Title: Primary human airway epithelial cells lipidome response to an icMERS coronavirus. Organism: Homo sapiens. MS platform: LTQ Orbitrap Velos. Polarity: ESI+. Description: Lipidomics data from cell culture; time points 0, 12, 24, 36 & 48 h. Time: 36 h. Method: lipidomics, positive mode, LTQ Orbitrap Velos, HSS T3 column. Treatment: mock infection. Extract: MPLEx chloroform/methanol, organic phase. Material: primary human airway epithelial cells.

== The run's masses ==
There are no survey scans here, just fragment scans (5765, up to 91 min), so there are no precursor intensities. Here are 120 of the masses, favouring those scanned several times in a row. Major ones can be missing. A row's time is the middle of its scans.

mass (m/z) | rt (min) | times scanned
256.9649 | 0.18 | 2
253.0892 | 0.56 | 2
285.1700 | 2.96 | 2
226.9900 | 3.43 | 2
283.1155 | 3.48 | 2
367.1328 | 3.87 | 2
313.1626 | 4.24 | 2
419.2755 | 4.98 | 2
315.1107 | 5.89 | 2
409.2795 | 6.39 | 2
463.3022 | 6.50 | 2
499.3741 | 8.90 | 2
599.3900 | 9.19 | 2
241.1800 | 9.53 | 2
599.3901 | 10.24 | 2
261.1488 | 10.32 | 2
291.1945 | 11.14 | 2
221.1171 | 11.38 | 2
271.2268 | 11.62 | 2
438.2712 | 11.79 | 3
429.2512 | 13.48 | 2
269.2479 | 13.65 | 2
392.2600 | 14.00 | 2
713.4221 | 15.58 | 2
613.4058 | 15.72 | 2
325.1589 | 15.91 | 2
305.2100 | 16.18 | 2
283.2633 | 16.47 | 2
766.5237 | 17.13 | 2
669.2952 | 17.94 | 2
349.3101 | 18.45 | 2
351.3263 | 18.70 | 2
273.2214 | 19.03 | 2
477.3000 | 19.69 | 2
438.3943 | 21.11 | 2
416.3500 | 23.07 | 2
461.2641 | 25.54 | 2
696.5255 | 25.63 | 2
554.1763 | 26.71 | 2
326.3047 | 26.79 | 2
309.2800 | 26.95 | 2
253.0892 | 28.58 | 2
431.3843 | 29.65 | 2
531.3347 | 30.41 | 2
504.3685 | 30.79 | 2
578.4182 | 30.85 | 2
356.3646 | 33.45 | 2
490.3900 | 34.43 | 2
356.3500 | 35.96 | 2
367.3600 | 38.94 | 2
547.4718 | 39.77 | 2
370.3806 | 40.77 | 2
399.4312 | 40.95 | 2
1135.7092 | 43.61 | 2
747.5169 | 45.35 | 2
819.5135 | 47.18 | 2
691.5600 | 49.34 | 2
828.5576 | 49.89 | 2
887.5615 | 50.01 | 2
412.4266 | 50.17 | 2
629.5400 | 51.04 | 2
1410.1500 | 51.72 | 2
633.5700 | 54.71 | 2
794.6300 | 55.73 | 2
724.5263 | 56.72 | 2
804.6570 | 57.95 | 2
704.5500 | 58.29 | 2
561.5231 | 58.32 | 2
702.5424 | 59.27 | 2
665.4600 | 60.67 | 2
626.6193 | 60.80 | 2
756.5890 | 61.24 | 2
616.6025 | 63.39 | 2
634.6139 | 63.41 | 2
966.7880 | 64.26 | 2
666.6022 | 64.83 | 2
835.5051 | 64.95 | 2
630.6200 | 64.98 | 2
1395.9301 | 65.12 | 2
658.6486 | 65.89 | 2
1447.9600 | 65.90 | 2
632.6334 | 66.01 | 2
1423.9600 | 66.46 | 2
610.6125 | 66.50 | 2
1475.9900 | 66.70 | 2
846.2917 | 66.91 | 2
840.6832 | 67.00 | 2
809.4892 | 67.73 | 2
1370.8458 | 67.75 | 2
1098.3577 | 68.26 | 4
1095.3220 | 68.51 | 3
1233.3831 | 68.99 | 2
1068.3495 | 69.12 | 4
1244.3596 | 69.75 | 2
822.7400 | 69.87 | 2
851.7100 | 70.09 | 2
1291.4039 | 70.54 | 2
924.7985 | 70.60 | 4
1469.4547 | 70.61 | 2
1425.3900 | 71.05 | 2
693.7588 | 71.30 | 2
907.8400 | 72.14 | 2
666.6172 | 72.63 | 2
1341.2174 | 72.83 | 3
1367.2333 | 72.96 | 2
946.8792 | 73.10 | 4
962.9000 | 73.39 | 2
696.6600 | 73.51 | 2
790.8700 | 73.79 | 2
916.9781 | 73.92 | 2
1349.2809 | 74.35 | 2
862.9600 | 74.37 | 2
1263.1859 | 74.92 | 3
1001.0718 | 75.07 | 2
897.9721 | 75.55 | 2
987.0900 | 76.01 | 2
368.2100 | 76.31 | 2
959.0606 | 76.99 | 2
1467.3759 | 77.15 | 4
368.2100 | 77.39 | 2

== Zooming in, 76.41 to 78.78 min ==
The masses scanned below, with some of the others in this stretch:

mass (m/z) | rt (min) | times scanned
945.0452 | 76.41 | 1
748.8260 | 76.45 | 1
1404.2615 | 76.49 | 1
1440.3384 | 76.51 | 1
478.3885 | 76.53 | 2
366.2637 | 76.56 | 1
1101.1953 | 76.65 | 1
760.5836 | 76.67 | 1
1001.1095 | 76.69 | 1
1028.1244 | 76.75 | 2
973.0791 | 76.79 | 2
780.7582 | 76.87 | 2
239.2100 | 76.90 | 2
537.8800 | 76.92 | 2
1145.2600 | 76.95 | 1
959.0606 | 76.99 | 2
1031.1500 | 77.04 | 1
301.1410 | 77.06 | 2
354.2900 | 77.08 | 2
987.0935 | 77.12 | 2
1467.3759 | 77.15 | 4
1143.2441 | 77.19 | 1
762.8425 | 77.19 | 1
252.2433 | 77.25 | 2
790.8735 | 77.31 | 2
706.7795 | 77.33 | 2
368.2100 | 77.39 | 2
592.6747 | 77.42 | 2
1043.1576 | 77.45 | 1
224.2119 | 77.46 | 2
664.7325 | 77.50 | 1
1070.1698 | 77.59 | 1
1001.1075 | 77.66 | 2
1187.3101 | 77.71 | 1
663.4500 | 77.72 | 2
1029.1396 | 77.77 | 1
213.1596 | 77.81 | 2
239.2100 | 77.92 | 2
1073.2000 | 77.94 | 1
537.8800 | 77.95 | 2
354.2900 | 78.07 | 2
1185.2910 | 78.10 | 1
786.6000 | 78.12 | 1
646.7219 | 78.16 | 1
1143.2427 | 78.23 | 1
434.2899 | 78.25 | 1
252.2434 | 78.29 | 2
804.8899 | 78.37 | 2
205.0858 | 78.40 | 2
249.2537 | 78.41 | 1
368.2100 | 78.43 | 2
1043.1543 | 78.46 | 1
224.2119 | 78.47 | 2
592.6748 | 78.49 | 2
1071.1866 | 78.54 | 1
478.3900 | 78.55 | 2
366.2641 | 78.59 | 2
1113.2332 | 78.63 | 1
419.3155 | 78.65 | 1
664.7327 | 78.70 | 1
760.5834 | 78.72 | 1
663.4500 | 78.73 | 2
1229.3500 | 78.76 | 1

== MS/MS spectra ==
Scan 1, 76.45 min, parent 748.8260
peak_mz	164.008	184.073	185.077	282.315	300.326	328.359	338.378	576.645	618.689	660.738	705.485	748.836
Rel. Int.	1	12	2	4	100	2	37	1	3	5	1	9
Formula candidates: C51H106NO+, score 0.89. Under C51H106NO+: fragment formulas: 660.738 C46H94N+, 338.378 C23H48N+, 300.326 C19H42NO+, 282.315 C19H40N+. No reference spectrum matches.

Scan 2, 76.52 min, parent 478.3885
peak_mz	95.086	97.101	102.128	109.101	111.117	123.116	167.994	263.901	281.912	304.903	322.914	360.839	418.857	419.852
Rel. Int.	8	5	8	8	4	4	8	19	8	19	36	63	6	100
Low-mass fragments fit 109.101 C8H13+, 102.128 C6H16N+, 97.101 C7H13+, 95.086 C7H11+. No formula scored well. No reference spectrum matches.

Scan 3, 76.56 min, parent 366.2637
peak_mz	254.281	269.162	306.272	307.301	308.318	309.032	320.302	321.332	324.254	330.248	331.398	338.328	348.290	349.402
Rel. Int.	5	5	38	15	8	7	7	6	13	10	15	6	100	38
Ion formula probably C21H36NO4+. A better scan would help confirm this. Much of the strong signal is not assigned to this ion.

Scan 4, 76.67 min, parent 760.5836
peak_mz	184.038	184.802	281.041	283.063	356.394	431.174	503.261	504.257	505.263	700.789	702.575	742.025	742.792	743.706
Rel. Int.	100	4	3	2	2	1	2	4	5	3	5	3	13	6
The ion is C42H83NO8P+. (p = 0.94). Class: Glycerophospholipids.
Peaks: 702.575 = C40H81NO6P+ (loss of C2H2O2)

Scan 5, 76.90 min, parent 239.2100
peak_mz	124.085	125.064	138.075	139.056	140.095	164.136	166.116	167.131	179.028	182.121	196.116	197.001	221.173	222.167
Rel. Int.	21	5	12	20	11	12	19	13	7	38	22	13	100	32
The ion is C14H27N2O+. A better scan would help confirm this. Much of the strong signal is not assigned to this ion.

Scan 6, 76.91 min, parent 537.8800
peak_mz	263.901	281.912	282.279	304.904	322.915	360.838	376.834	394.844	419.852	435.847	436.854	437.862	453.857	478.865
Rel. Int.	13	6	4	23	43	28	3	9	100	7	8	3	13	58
Reads as inorganic or metal-containing ion. (p = 0.80)

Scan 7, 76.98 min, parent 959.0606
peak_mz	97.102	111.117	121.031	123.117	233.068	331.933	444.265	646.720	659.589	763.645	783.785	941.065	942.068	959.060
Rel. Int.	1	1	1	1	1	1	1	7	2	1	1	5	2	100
Low-mass fragments fit 123.117 C9H15+, 111.117 C8H15+, 97.102 C7H13+. No formula scored well. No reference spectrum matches.

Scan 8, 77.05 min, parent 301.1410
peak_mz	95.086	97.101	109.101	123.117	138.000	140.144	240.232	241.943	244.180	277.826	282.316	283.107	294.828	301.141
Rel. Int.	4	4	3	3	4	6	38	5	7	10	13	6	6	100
Low-mass fragments fit 140.144 C9H18N+, 123.117 C9H15+, 109.101 C8H13+, 97.101 C7H13+, 95.086 C7H11+. No formula scored well. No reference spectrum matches.

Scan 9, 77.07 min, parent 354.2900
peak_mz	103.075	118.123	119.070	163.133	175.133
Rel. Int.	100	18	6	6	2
Low-mass fragments fit 119.070 C5H11O3+, 118.123 C6H16NO+. No formula scored well. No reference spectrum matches.

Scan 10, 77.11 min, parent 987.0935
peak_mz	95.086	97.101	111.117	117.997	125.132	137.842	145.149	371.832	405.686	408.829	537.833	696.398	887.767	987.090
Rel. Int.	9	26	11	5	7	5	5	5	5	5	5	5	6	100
Low-mass fragments fit 125.132 C9H17+, 111.117 C8H15+, 97.101 C7H13+, 95.086 C7H11+. No formula scored well. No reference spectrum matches.

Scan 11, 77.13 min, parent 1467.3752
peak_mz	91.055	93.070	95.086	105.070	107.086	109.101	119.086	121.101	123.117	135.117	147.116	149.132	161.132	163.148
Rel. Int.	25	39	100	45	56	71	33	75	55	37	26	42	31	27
Low-mass fragments fit 163.148 C12H19+, 161.132 C12H17+, 149.132 C11H17+, 147.116 C11H15+, 135.117 C10H15+, 123.117 C9H15+, 121.101 C9H13+, 119.086 C9H11+, 109.101 C8H13+, 107.086 C8H11+, 105.070 C8H9+, 95.086 C7H11+, 93.070 C7H9+, 91.055 C7H7+. Commonly read as 91.055 (benzyl or tropylium), though other structures fit. No formula scored well. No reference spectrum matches.

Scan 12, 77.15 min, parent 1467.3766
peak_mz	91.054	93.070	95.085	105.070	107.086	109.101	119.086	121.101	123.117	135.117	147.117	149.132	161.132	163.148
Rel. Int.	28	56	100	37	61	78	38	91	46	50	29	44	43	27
Low-mass fragments fit 163.148 C12H19+, 161.132 C12H17+, 149.132 C11H17+, 147.117 C11H15+, 135.117 C10H15+, 123.117 C9H15+, 121.101 C9H13+, 119.086 C9H11+, 109.101 C8H13+, 107.086 C8H11+, 105.070 C8H9+, 95.085 C7H11+, 93.070 C7H9+, 91.054 C7H7+. Commonly read as 91.054 (benzyl or tropylium), though other structures fit. No formula scored well. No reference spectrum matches.

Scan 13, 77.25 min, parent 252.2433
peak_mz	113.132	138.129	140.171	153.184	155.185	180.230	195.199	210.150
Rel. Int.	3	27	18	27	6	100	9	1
The ion is C15H30N3+. A better scan would help confirm this. Much of the strong signal is not assigned to this ion.

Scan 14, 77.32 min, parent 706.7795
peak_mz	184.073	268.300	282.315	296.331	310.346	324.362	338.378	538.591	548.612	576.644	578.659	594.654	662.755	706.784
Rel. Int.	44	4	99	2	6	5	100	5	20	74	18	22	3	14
Formula candidates: C48H100NO+, score 0.39. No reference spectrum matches.

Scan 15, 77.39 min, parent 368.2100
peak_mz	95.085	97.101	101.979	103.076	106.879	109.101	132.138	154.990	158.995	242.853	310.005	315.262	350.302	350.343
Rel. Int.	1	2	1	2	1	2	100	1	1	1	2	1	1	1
Low-mass fragments fit 132.138 C7H18NO+. Formula candidates: C16H34NO6S+, score 0.24; C19H31ClN3O2+, score 0.17. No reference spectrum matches.

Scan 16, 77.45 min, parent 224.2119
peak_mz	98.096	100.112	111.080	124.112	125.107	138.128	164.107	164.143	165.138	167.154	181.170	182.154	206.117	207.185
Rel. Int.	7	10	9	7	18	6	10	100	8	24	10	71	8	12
Likely formula C13H25N3 ([M+H]+, ion C13H26N3+). (p = 0.87).
Peaks: 98.096 = C6H12N+; 100.112 = C6H14N+; 124.112 = C8H14N+; 125.107 = C7H13N2+ (loss of C6H13N); 138.128 = C9H16N+ (loss of C4H10N2); 164.143 = C11H18N+ (loss of C2H8N2); 165.138 = C10H17N2+ (loss of C3H9N); 167.154 = C10H19N2+ (loss of C3H7N); 181.170 = C11H21N2+ (loss of C2H5N); 207.185 = C13H23N2+ (loss of NH3)
Structure candidates for C13H25N3 [M+H]+, most likely first: CC(C)C1N2CC3(C)CN1CC(C)(C2)C3N, p=0.11; none of these, p=0.89

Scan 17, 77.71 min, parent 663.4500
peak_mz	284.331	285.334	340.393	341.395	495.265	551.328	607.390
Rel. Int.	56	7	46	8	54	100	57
Likely Tris(2,4-di-tert-butylphenyl)phosphate, CC(C)(C)c1ccc(OP(=O)(Oc2ccc(C(C)(C)C)cc2C(C)(C)C)Oc2ccc(C(C)(C)C)cc2C(C)(C)C)c(C(C)(C)C)c1 or a close isomer (C42H63O4P, [M+H]+). (p = 0.89). Class: Organic phosphoric acids and derivatives.
Peaks: 495.265 = C30H40O4P+; 551.328 = C34H48O4P+; 607.390 = C38H56O4P+ (loss of C4H8)
Structure candidates for C42H63O4P [M+H]+, most likely first: Tris(2,4-di-tert-butylphenyl)phosphate, CC(C)(C)c1ccc(OP(=O)(Oc2ccc(C(C)(C)C)cc2C(C)(C)C)Oc2ccc(C(C)(C)C)cc2C(C)(C)C)c(C(C)(C)C)c1, p=0.44; none of these, p=0.56

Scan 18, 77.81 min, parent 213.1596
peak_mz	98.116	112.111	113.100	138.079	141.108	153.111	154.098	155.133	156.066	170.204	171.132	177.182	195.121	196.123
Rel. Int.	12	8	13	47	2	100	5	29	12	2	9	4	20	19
Ion formula probably C11H21N2O2+. Much of the strong signal is not assigned to this ion.

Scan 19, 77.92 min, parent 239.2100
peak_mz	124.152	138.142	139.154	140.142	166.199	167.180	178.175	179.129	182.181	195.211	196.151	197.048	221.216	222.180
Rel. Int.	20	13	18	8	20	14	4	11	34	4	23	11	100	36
The ion is C14H27N2O+. A better scan would help confirm this. Much of the strong signal is not assigned to this ion.

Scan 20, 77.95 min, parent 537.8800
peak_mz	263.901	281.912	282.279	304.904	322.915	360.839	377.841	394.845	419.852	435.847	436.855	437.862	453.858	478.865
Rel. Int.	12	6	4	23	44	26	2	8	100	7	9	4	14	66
Reads as inorganic or metal-containing ion. (p = 0.80)

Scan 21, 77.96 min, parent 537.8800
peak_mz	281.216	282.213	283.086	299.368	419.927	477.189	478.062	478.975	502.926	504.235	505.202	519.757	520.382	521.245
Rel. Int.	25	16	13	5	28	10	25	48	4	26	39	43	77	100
Reads as inorganic or metal-containing ion. A better scan would help confirm this. (p = 0.78)

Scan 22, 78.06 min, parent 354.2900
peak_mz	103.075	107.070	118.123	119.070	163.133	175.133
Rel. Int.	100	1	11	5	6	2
Low-mass fragments fit 119.070 C5H11O3+, 118.123 C6H16NO+. No formula scored well. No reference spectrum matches.

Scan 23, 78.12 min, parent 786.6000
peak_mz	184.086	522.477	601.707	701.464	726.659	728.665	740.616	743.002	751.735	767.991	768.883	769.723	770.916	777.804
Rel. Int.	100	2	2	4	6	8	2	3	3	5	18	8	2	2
Ion formula probably C44H85NO8P+. (p = 0.58) Class: Glycerophospholipids.

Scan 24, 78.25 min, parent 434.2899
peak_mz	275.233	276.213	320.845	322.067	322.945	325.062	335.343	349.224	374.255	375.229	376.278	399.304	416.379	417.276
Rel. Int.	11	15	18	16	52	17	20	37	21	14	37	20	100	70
Ion formula probably C25H40NO5+. A better scan would help confirm this. Much of the strong signal is not assigned to this ion.

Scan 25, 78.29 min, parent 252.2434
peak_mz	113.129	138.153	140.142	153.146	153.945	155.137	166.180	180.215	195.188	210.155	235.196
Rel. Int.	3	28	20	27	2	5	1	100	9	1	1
The ion is C15H30N3+. A better scan would help confirm this. Much of the strong signal is not assigned to this ion.

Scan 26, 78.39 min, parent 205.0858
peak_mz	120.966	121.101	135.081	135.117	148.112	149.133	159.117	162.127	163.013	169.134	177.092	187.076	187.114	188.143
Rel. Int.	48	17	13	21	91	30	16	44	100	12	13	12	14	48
Ion formula probably C12H13O3+. The call may need more than this one scan.

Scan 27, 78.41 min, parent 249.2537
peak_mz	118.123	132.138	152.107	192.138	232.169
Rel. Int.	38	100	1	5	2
Low-mass fragments fit 132.138 C7H18NO+, 118.123 C6H16NO+. No formula scored well. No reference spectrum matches.

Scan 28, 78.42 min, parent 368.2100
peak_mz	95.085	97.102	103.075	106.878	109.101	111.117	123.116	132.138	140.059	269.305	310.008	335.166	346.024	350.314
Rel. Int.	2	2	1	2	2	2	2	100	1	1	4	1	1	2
Low-mass fragments fit 132.138 C7H18NO+. Formula candidates: C19H31ClN3O2+, score 0.16. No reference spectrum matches.

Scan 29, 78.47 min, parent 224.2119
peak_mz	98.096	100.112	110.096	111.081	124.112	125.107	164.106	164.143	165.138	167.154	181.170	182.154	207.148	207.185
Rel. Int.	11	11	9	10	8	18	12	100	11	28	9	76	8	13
Likely formula C13H25N3 ([M+H]+, ion C13H26N3+). (p = 0.86).
Peaks: 98.096 = C6H12N+; 100.112 = C6H14N+; 110.096 = C7H12N+; 124.112 = C8H14N+; 125.107 = C7H13N2+ (loss of C6H13N); 164.143 = C11H18N+ (loss of C2H8N2); 165.138 = C10H17N2+ (loss of C3H9N); 167.154 = C10H19N2+ (loss of C3H7N); 181.170 = C11H21N2+ (loss of C2H5N); 207.185 = C13H23N2+ (loss of NH3)
Structure candidates for C13H25N3 [M+H]+, most likely first: CC(C)C1N2CC3(C)CN1CC(C)(C2)C3N, p=0.11; none of these, p=0.89

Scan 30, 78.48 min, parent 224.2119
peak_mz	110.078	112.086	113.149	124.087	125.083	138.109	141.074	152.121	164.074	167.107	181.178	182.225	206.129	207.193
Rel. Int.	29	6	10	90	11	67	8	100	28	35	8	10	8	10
The ion is C13H26N3+. A better scan would help confirm this. Much of the strong signal is not assigned to this ion.

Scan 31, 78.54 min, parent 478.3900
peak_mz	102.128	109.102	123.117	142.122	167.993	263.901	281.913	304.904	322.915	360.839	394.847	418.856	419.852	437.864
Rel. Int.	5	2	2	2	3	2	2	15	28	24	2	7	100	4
Ion formula probably C29H52NO4+. A better scan would help confirm this. Much of the strong signal is not assigned to this ion.

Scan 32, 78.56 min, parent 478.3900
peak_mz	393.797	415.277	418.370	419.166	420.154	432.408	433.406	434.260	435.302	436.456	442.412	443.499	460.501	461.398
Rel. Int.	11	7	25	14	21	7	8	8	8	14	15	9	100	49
Ion formula probably C29H52NO4+. A better scan would help confirm this.

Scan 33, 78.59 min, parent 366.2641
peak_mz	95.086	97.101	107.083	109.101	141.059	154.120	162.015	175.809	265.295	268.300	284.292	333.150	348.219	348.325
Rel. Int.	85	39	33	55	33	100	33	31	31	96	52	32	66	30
Low-mass fragments fit 97.101 C7H13+, 95.086 C7H11+. No formula scored well. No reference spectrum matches.

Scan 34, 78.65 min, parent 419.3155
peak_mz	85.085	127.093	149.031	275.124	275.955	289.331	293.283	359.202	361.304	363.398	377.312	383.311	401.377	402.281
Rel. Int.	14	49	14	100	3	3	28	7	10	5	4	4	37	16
Ion formula probably C26H43O4+. A better scan would help confirm this. Much of the strong signal is not assigned to this ion.

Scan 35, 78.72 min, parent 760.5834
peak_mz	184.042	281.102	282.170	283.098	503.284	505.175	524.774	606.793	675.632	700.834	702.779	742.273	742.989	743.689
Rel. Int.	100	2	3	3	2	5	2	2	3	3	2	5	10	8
The ion is C42H83NO8P+.

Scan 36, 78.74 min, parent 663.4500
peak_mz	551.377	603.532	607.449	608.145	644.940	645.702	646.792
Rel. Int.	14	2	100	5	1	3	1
The ion is C42H64O4P+. A better scan would help confirm this. Much of the strong signal is not assigned to this ion.

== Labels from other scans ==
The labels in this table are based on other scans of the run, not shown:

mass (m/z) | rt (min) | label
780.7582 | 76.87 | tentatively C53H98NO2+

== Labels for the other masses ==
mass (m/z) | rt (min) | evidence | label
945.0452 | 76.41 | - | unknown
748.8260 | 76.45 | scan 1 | unknown
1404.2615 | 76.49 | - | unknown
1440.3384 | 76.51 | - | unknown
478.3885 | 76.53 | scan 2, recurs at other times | unknown (perhaps background, or a peak's tail)
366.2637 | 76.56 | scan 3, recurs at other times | tentatively C21H36NO4+ (the spectrum may be mixed) (perhaps background, or a peak's tail)
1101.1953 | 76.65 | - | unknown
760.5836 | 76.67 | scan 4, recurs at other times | C42H83NO8P+ (perhaps background, or a peak's tail)
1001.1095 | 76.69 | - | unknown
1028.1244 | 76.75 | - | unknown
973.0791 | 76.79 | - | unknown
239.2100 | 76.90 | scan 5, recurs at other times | probably C14H27N2O+ (the spectrum may be mixed) (perhaps background, or a peak's tail)
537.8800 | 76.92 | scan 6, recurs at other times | probably an inorganic or metal-containing ion (perhaps background, or a peak's tail)
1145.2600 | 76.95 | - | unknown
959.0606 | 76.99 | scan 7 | unknown
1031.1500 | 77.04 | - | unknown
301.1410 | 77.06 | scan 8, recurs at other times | unknown (perhaps background, or a peak's tail)
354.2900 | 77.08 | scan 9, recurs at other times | unknown (perhaps background, or a peak's tail)
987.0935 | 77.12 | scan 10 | unknown
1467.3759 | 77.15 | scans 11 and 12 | unknown
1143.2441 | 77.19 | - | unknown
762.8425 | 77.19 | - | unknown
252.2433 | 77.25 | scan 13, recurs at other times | probably C15H30N3+ (the spectrum may be mixed) (perhaps background, or a peak's tail)
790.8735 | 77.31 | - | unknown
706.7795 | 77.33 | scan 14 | unknown
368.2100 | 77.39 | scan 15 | unknown
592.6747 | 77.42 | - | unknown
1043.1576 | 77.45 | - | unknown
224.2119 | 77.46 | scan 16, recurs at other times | probably C13H25N3 [M+H]+ (perhaps background, or a peak's tail)
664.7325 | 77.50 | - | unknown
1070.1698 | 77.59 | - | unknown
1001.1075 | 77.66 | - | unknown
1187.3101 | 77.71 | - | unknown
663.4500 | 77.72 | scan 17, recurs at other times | likely Tris(2,4-di-tert-butylphenyl)phosphate or an isomer, C42H63O4P [M+H]+, usually a lab contaminant (perhaps background, or a peak's tail)
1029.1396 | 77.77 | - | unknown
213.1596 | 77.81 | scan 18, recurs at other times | tentatively C11H21N2O2+ (the spectrum may be mixed) (perhaps background, or a peak's tail)
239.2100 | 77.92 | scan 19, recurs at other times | probably C14H27N2O+ (the spectrum may be mixed) (perhaps background, or a peak's tail)
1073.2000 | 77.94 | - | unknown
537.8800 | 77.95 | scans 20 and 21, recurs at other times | probably an inorganic or metal-containing ion (perhaps background, or a peak's tail)
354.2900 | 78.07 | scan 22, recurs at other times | unknown (perhaps background, or a peak's tail)
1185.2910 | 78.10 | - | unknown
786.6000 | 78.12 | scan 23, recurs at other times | tentatively C44H85NO8P+ (perhaps background, or a peak's tail)
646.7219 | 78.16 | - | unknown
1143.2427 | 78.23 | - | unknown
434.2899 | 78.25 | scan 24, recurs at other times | tentatively C25H40NO5+ (the spectrum may be mixed) (perhaps background, or a peak's tail)
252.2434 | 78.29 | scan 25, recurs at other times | probably C15H30N3+ (the spectrum may be mixed) (perhaps background, or a peak's tail)
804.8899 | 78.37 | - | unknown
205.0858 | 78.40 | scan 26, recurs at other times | tentatively C12H13O3+ (perhaps background, or a peak's tail)
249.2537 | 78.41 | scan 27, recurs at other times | unknown (perhaps background, or a peak's tail)
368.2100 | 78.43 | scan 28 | unknown
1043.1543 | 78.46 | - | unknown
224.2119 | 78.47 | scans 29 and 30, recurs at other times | probably C13H25N3 [M+H]+ (perhaps background, or a peak's tail)
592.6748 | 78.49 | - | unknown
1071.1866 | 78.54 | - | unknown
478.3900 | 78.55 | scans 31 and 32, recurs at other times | tentatively C29H52NO4+ (the spectrum may be mixed) (perhaps background, or a peak's tail)
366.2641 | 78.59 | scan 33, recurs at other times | unknown (perhaps background, or a peak's tail)
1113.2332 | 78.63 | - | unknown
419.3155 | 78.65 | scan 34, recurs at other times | tentatively C26H43O4+ (the spectrum may be mixed) (perhaps background, or a peak's tail)
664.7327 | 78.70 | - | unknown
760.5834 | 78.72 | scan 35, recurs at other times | probably C42H83NO8P+ (perhaps background, or a peak's tail)
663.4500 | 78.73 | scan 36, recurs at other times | probably C42H64O4P+ (the spectrum may be mixed) (perhaps background, or a peak's tail)
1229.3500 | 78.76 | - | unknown